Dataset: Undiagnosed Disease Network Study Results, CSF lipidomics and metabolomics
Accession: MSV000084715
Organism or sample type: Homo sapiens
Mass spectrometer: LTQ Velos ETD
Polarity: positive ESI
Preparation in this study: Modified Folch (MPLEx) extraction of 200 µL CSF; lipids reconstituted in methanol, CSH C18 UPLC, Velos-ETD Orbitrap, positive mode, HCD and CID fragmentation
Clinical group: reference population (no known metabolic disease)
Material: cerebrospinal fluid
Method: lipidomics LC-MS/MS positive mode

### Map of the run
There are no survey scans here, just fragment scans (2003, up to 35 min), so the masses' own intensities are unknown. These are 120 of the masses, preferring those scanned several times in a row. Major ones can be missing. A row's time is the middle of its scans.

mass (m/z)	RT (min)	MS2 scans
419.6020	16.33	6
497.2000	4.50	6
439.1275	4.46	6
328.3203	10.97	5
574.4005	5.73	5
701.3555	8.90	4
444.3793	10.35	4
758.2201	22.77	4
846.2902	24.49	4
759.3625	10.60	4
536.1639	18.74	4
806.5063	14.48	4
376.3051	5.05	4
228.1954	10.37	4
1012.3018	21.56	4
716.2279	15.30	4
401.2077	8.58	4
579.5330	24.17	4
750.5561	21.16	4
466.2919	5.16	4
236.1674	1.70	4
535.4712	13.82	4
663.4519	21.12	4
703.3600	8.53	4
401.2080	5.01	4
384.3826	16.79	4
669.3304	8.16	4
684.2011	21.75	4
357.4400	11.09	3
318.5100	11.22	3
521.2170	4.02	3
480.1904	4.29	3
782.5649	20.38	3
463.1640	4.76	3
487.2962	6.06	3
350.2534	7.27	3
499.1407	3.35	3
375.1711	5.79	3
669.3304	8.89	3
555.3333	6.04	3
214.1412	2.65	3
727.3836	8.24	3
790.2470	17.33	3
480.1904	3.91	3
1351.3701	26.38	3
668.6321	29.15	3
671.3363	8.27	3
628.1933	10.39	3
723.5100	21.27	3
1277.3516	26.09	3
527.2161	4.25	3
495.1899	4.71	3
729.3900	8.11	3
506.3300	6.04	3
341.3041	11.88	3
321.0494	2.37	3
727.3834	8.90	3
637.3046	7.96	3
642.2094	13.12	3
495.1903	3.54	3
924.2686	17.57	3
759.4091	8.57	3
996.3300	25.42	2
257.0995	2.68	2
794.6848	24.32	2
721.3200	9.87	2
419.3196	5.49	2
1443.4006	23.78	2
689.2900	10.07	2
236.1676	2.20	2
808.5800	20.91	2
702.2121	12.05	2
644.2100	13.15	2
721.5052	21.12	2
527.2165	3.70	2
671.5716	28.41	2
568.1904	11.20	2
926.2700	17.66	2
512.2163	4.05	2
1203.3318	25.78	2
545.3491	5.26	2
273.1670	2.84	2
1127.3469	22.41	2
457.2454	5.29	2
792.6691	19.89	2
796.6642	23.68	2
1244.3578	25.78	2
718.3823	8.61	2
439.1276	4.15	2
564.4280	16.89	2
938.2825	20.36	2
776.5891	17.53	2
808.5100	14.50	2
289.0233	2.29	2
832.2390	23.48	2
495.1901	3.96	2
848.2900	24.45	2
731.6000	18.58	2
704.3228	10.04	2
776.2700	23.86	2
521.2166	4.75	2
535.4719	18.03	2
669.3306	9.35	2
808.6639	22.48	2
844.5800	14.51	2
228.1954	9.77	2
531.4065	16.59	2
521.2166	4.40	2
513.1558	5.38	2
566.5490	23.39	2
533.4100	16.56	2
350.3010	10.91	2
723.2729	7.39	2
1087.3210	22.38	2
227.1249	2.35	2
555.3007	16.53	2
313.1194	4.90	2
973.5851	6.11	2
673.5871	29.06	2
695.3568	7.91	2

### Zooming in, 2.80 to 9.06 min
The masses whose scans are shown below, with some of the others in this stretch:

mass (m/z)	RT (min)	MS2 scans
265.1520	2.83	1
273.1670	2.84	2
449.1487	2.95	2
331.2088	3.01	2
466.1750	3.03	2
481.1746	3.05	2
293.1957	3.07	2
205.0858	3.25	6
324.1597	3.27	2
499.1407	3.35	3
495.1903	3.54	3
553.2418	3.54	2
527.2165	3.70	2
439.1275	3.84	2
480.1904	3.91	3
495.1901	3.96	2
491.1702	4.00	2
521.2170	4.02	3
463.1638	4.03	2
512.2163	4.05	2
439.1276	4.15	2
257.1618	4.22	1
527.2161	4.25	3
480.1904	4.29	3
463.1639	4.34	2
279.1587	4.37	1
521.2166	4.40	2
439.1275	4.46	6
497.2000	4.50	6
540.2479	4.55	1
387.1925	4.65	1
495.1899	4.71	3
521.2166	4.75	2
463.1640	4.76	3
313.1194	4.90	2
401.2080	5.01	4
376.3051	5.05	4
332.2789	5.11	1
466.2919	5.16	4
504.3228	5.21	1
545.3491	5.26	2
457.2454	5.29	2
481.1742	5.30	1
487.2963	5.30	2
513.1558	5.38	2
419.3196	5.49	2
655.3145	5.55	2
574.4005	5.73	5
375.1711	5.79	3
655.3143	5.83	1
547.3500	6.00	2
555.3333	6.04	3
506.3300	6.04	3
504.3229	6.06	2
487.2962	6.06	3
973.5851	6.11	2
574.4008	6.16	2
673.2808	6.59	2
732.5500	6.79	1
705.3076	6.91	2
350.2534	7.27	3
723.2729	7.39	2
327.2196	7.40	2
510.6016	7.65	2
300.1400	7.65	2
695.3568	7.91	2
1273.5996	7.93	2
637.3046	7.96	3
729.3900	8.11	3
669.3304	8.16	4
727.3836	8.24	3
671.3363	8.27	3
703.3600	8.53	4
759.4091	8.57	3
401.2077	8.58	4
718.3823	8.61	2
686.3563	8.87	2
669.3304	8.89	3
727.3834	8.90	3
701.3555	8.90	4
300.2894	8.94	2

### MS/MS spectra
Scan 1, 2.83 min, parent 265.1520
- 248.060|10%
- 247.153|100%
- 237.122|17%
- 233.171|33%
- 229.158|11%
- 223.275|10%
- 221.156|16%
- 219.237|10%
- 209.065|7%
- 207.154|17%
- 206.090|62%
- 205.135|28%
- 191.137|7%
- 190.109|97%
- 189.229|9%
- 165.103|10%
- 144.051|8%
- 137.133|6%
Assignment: Losses from the precursor: C2H4 to 237.122. By mass alone: 137.133 C10H17+.

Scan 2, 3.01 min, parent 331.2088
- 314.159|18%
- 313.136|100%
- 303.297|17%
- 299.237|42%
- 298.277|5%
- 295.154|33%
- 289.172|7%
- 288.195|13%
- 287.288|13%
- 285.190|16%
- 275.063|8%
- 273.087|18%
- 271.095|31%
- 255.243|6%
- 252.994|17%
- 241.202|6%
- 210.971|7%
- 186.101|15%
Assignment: Best ion formula, uncertain: C15H32NaO6+. Another ion of the same compound would help confirm this.

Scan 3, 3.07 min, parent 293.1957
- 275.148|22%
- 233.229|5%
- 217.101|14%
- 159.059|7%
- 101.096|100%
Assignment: Likely formula C14H28O6 ([M+H]+, ion C14H29O6+). A better scan would help confirm this. Estimated probability 0.87.
Peaks:
- m/z 101.096 C6H13O+

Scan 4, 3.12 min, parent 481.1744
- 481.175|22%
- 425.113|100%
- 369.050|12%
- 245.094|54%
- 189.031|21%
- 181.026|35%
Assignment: Losses from the precursor: C4H8 to 425.113. Tentative formulas, best first: C20H35O9P2+ 0.37; C25H31NaO6P+ 0.15.

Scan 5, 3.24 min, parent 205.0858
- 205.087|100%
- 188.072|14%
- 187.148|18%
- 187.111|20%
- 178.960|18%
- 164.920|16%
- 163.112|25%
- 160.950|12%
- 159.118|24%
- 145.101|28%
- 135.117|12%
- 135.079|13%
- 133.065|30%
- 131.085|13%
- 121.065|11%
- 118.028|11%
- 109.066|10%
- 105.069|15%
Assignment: Likely formula C12H12O3 ([M+H]+, ion C12H13O3+).

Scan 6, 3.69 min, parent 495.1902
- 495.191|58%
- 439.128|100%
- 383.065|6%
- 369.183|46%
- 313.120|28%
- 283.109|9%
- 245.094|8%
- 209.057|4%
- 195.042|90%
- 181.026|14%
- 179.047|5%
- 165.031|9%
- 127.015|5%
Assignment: Losses from the precursor: C4H8 to 439.128. Tentative formulas, best first: C21H37O9P2+ 0.80. Top candidate: [M+H]+ of C21H36O9P2. Under C21H37O9P2+: assigned product ions: 439.128 C17H29O9P2+, 383.065 C13H21O9P2+, 369.183 C19H30O5P+, 313.120 C15H22O5P+, 283.109 C14H20O4P+, 245.094 C11H18O4P+, 209.057 C7H14O5P+, 195.042 C6H12O5P+, 181.026 C5H10O5P+, 179.047 C6H12O4P+, 165.031 C5H10O4P+, 127.015 C2H8O4P+.

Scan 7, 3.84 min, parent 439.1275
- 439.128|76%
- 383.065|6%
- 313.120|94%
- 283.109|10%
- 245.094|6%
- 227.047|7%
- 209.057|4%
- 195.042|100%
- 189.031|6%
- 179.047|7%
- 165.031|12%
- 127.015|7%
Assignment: Tentative formulas, best first: C17H29O9P2+ 0.41; C22H25NaO6P+ 0.22.

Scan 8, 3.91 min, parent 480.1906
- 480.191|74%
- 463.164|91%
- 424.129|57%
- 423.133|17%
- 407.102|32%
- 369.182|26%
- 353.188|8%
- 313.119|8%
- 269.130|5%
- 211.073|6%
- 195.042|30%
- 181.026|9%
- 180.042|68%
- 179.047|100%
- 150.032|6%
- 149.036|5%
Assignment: Losses from the precursor: C4H8 to 424.129. Tentative formulas, best first: C20H36NO8P2+ 0.21.

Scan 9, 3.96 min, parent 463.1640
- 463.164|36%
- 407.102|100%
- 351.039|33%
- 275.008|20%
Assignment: Losses from the precursor: C4H8 to 407.102. Tentative formulas, best first: C20H33O8P2+ 0.29.

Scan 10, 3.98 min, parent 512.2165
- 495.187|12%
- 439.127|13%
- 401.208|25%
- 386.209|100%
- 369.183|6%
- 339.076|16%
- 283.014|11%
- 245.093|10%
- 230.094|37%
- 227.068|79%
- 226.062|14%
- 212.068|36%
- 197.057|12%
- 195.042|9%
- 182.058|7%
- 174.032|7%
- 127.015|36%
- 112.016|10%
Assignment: Tentative formulas, best first: C21H40NO9P2+ 0.75. Under C21H40NO9P2+: fragment formulas: 439.127 C17H29O9P2+, 401.208 C20H34O6P+, 386.209 C19H33NO5P+, 369.183 C19H30O5P+, 339.076 C12H21O7P2+, 283.014 C8H13O7P2+, 230.094 C10H17NO3P+, 227.068 C7H16O6P+, 226.062 C10H13NO3P+, 212.068 C6H15NO5P+, 197.057 C6H14O5P+, 195.042 C6H12O5P+, 182.058 C5H13NO4P+, 174.032 C6H9NO3P+, 127.015 C2H8O4P+, 112.016 CH7NO3P+.

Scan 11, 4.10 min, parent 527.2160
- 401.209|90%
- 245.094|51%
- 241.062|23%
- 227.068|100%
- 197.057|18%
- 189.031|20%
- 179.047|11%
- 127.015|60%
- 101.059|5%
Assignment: Likely formula C22H40O10P2 ([M+H]+, ion C22H41O10P2+). Estimated probability 0.81.
Ranked candidates for C22H40O10P2 [M+H]+:
- COP(=O)(OC)OCC(CO)(CO)COP(=O)(OC)Oc1ccc(C(C)(C)C)cc1C(C)(C)C (in silico) 14%
- something else 86%
Peaks:
- m/z 101.059 C5H9O2+
- m/z 127.015 C2H8O4P+
- m/z 179.047 C6H12O4P+
- m/z 189.031 C7H10O4P+
- m/z 197.057 C6H14O5P+
- m/z 227.068 C7H16O6P+
- m/z 241.062 C11H14O4P+
- m/z 245.094 C11H18O4P+
- m/z 401.209 C20H34O6P+

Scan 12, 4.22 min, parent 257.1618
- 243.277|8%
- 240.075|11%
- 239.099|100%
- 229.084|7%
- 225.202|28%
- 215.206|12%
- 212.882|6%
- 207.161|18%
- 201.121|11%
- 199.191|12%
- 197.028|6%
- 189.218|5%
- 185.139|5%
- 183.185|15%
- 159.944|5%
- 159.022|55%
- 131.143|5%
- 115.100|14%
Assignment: Best ion formula, uncertain: C14H22N2NaO+. Another ion of the same compound would help confirm this. Some main peaks are unassigned, so the spectrum may be mixed.

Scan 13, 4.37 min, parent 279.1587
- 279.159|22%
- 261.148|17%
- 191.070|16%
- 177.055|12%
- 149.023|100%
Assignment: [M+H]+ of C16H22O4; a weak lead is Dibutyl phthalate, CCCCOC(=O)c1ccccc1C(=O)OCCCC or something close to it. Estimated probability 0.69. Class: Benzene and substituted derivatives.
Peaks:
- m/z 149.023 C8H5O3+
- m/z 177.055 C10H9O3+
- m/z 191.070 C11H11O3+ (C5H12O lost)
- m/z 261.148 C16H21O3+ (H2O lost)
- m/z 279.159 precursor

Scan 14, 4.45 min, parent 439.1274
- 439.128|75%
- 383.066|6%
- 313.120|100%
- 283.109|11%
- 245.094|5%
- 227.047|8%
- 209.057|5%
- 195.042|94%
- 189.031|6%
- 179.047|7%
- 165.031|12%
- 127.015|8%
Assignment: Tentative formulas, best first: C17H29O9P2+ 0.55; C22H25NaO6P+ 0.30. Top candidate: [M+H]+ of C17H28O9P2. Under C17H29O9P2+: peaks explained: 383.066 C13H21O9P2+, 313.120 C15H22O5P+, 283.109 C14H20O4P+, 245.094 C11H18O4P+, 227.047 C10H12O4P+, 209.057 C7H14O5P+, 195.042 C6H12O5P+, 189.031 C7H10O4P+, 179.047 C6H12O4P+, 165.031 C5H10O4P+, 127.015 C2H8O4P+.

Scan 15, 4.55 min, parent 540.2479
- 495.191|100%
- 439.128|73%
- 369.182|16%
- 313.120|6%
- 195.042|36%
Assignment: Losses from the precursor: C2H7N to 495.191. Tentative formulas, best first: C23H44NO9P2+ 0.35; C28H40NNaO6P+ 0.10.

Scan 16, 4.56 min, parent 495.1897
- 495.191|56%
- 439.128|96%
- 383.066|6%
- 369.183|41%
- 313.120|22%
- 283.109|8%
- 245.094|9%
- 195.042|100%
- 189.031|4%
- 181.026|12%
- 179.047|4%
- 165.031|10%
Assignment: Losses from the precursor: C4H8 to 439.128. Tentative formulas, best first: C21H37O9P2+ 0.87. Top candidate: [M+H]+ of C21H36O9P2. Under C21H37O9P2+: assigned ions: 439.128 C17H29O9P2+, 383.066 C13H21O9P2+, 369.183 C19H30O5P+, 313.120 C15H22O5P+, 283.109 C14H20O4P+, 245.094 C11H18O4P+, 195.042 C6H12O5P+, 189.031 C7H10O4P+, 181.026 C5H10O5P+, 179.047 C6H12O4P+, 165.031 C5H10O4P+.

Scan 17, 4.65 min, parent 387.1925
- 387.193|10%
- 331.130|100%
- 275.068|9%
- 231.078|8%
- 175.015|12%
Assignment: Losses from the precursor: C4H8 to 331.130. Tentative formulas, best first: C19H32O6P+ 0.53. Under C19H32O6P+: fragment formulas: 331.130 C15H24O6P+, 275.068 C11H16O6P+, 231.078 C10H16O4P+, 175.015 C6H8O4P+.

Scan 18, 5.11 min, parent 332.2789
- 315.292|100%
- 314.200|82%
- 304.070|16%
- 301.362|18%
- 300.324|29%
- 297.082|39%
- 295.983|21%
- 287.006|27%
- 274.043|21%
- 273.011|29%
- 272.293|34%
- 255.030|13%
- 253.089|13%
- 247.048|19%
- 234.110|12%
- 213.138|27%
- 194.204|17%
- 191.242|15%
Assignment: Best ion formula, uncertain: C18H38NO4+. Some main peaks are unassigned, so the spectrum may be mixed.

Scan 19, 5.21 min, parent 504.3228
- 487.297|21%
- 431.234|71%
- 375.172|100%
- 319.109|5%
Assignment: Best ion formula, uncertain: C29H47NO4P+. Estimated probability 0.59.
Ranked candidates for C29H43O4P [M+NH4]+:
- CC(C)(C)c1cc2c(c(C(C)(C)C)c1)OP(=O)(O)Oc1c(cc(C(C)(C)C)cc1C(C)(C)C)C2 47%
- something else 53%
Peaks:
- m/z 319.109 C17H20O4P+
- m/z 375.172 C21H28O4P+
- m/z 431.234 C25H36O4P+ (C4H11N lost)
- m/z 487.297 C29H44O4P+ (NH3 lost)

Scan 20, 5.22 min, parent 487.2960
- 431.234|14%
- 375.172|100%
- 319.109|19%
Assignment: [M+H]+ of C29H43O4P; best candidate, uncertain: CC(C)(C)c1cc2c(c(C(C)(C)C)c1)OP(=O)(O)Oc1c(cc(C(C)(C)C)cc1C(C)(C)C)C2. Estimated probability 0.54. Class: Organic phosphoric acids and derivatives.
Ranked candidates for C29H43O4P [M+H]+:
- CC(C)(C)c1cc2c(c(C(C)(C)C)c1)OP(=O)(O)Oc1c(cc(C(C)(C)C)cc1C(C)(C)C)C2 54%
- CC(C)(C)c1ccc2c(C(C)(C)C)c1Cc1c(C(C)(C)C)ccc(c1C(C)(C)C)OP(=O)(O)O2 4%
- COP1(=O)Oc2c(cc(C(C)(C)C)cc2C(C)(C)C)-c2cc(C(C)(C)C)cc(C(C)(C)C)c2O1 4%
- CC(C)(C)c1cc2c(c(C(C)(C)C)c1)Cc1c(cc(C(C)(C)C)cc1C(C)(C)C)OP(=O)(O)O2 4%
- something else 34%
Peaks:
- m/z 319.109 C17H20O4P+
- m/z 375.172 C21H28O4P+
- m/z 431.234 C25H36O4P+ (C4H8 lost)

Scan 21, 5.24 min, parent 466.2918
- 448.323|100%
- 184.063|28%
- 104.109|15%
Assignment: Composition C22H45NO7P+; not identified further. A better scan would help confirm this. Some main peaks are unassigned, so the spectrum may be mixed.

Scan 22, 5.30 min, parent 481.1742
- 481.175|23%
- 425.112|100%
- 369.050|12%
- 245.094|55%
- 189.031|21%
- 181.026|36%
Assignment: Losses from the precursor: C4H8 to 425.112. Tentative formulas, best first: C20H35O9P2+ 0.40.

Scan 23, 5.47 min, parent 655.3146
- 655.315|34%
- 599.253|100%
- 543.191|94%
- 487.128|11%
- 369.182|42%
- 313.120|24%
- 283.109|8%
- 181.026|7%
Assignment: Losses from the precursor: C4H8 to 599.253. Tentative formulas, best first: C33H53O9P2+ 0.31; C40H44N2NaO5+ 0.25.

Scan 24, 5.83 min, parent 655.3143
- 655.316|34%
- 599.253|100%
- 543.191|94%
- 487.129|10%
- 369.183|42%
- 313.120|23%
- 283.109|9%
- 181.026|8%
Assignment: Losses from the precursor: C4H8 to 599.253. Tentative formulas, best first: C33H53O9P2+ 0.33; C38H49NaO6P+ 0.09.

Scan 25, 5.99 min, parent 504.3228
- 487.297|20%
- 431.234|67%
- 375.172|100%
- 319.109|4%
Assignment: Best ion formula, uncertain: C29H47NO4P+. Estimated probability 0.59.
Ranked candidates for C29H43O4P [M+NH4]+:
- CC(C)(C)c1cc2c(c(C(C)(C)C)c1)OP(=O)(O)Oc1c(cc(C(C)(C)C)cc1C(C)(C)C)C2 47%
- something else 53%
Peaks:
- m/z 375.172 C21H28O4P+
- m/z 431.234 C25H36O4P+ (C4H11N lost)
- m/z 487.297 C29H44O4P+ (NH3 lost)

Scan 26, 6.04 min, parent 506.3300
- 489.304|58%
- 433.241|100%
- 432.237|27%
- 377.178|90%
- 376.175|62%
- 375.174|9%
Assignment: Best ion formula, uncertain: C29H47NO4P+. The selected precursor is its M+2 isotope peak.

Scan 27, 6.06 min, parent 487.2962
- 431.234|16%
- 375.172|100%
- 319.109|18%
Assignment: [M+H]+ of C29H43O4P; best candidate, uncertain: CC(C)(C)c1cc2c(c(C(C)(C)C)c1)OP(=O)(O)Oc1c(cc(C(C)(C)C)cc1C(C)(C)C)C2. Estimated probability 0.54. Class: Organic phosphoric acids and derivatives.
Ranked candidates for C29H43O4P [M+H]+:
- CC(C)(C)c1cc2c(c(C(C)(C)C)c1)OP(=O)(O)Oc1c(cc(C(C)(C)C)cc1C(C)(C)C)C2 54%
- CC(C)(C)c1ccc2c(C(C)(C)C)c1Cc1c(C(C)(C)C)ccc(c1C(C)(C)C)OP(=O)(O)O2 4%
- COP1(=O)Oc2c(cc(C(C)(C)C)cc2C(C)(C)C)-c2cc(C(C)(C)C)cc(C(C)(C)C)c2O1 4%
- CC(C)(C)c1cc2c(c(C(C)(C)C)c1)Cc1c(cc(C(C)(C)C)cc1C(C)(C)C)OP(=O)(O)O2 4%
- something else 34%
Peaks:
- m/z 319.109 C17H20O4P+
- m/z 375.172 C21H28O4P+
- m/z 431.234 C25H36O4P+ (C4H8 lost)

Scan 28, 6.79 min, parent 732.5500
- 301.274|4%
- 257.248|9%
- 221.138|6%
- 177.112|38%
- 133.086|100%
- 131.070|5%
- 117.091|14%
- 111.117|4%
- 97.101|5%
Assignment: By mass alone: 133.086 C6H13O3+, 131.070 C6H11O3+, 117.091 C6H13O2+. Possible markers: 133.086 (polyethylene glycol unit). Tentative formulas, best first: C40H79NO8P+ 0.33.

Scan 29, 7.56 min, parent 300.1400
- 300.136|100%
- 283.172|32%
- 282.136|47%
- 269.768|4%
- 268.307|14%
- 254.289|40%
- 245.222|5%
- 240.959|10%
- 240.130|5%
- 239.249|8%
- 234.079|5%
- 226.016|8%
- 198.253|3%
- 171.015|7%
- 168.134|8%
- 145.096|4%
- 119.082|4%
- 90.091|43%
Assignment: By mass alone: 119.082 C4H11N2O2+, 90.091 C4H12NO+.

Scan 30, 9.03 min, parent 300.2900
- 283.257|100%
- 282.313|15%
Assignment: Composition C18H38NO2+; not identified further. A better scan would help confirm this. Some main peaks are unassigned, so the spectrum may be mixed.

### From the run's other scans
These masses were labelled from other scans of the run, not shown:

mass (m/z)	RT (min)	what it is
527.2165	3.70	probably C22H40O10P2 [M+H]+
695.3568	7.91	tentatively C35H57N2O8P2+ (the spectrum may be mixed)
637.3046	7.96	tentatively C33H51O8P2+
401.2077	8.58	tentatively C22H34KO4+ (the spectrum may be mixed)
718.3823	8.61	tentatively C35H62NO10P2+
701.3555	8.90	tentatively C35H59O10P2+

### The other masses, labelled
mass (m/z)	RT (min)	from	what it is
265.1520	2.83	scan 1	unassigned
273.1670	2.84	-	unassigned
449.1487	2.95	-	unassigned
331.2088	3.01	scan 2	tentatively C15H32NaO6+
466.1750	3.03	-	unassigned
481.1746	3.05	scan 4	unassigned
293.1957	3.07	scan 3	probably C14H28O6 [M+H]+
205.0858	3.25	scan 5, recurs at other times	probably C12H12O3 [M+H]+ (perhaps background, or a peak's tail)
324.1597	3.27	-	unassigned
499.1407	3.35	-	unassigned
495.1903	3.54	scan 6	unassigned
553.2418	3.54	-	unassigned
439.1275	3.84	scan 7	unassigned
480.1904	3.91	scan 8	unassigned
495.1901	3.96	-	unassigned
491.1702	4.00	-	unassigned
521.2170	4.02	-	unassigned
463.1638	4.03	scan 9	unassigned
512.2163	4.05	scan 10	unassigned
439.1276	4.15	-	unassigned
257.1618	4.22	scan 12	tentatively C14H22N2NaO+ (the spectrum may be mixed)
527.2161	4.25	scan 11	probably C22H40O10P2 [M+H]+
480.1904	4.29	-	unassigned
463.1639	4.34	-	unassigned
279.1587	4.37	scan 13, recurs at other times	tentatively Dibutyl phthalate or an isomer, C16H22O4 [M+H]+, usually a lab contaminant (perhaps background, or a peak's tail)
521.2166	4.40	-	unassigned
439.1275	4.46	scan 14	unassigned
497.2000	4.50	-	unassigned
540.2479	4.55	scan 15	unassigned
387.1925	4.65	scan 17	unassigned
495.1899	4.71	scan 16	unassigned
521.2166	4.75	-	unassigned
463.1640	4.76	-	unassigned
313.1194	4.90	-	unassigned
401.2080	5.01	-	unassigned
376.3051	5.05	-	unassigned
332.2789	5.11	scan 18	tentatively C18H38NO4+ (the spectrum may be mixed)
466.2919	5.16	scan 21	probably C22H45NO7P+ (the spectrum may be mixed)
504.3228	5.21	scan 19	tentatively C29H47NO4P+
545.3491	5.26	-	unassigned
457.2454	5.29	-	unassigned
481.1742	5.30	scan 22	unassigned
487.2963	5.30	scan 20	tentatively CC(C)(C)c1cc2c(c(C(C)(C)C)c1)OP(=O)(O)Oc1c(cc(C(C)(C)C)cc1C(C)(C)C)C2, C29H43O4P [M+H]+, usually a lab contaminant
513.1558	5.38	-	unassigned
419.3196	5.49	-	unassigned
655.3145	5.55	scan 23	unassigned
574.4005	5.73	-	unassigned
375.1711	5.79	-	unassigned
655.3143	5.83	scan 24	unassigned
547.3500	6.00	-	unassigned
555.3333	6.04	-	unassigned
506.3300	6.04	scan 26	perhaps an isotope peak of C29H47NO4P+
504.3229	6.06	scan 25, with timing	probably [M+NH4]+ of the molecule that gives 487.2962 (C29H43O4P), usually a lab contaminant
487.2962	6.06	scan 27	tentatively CC(C)(C)c1cc2c(c(C(C)(C)C)c1)OP(=O)(O)Oc1c(cc(C(C)(C)C)cc1C(C)(C)C)C2, C29H43O4P [M+H]+, usually a lab contaminant
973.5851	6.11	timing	probably [2M+H]+ of the molecule that gives 487.2962 (C29H43O4P), usually a lab contaminant
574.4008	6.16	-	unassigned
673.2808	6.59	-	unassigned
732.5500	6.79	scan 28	unassigned
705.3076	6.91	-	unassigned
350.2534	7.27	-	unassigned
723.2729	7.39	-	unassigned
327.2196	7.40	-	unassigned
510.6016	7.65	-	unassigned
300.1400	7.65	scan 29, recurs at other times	unassigned (perhaps background, or a peak's tail)
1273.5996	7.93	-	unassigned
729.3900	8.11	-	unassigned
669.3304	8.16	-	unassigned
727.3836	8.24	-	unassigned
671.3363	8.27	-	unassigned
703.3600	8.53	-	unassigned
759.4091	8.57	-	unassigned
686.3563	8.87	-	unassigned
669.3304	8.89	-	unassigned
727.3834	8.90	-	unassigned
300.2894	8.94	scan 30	probably C18H38NO2+ (the spectrum may be mixed)

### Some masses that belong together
- At 6.06 min, 3 masses probably come from one molecule, tentatively CC(C)(C)c1cc2c(c(C(C)(C)C)c1)OP(=O)(O)Oc1c(cc(C(C)(C)C)cc1C(C)(C)C)C2 (C29H43O4P), usually a lab contaminant: 487.2962 [M+H]+, 504.3229 [M+NH4]+ and 973.5851 [2M+H]+.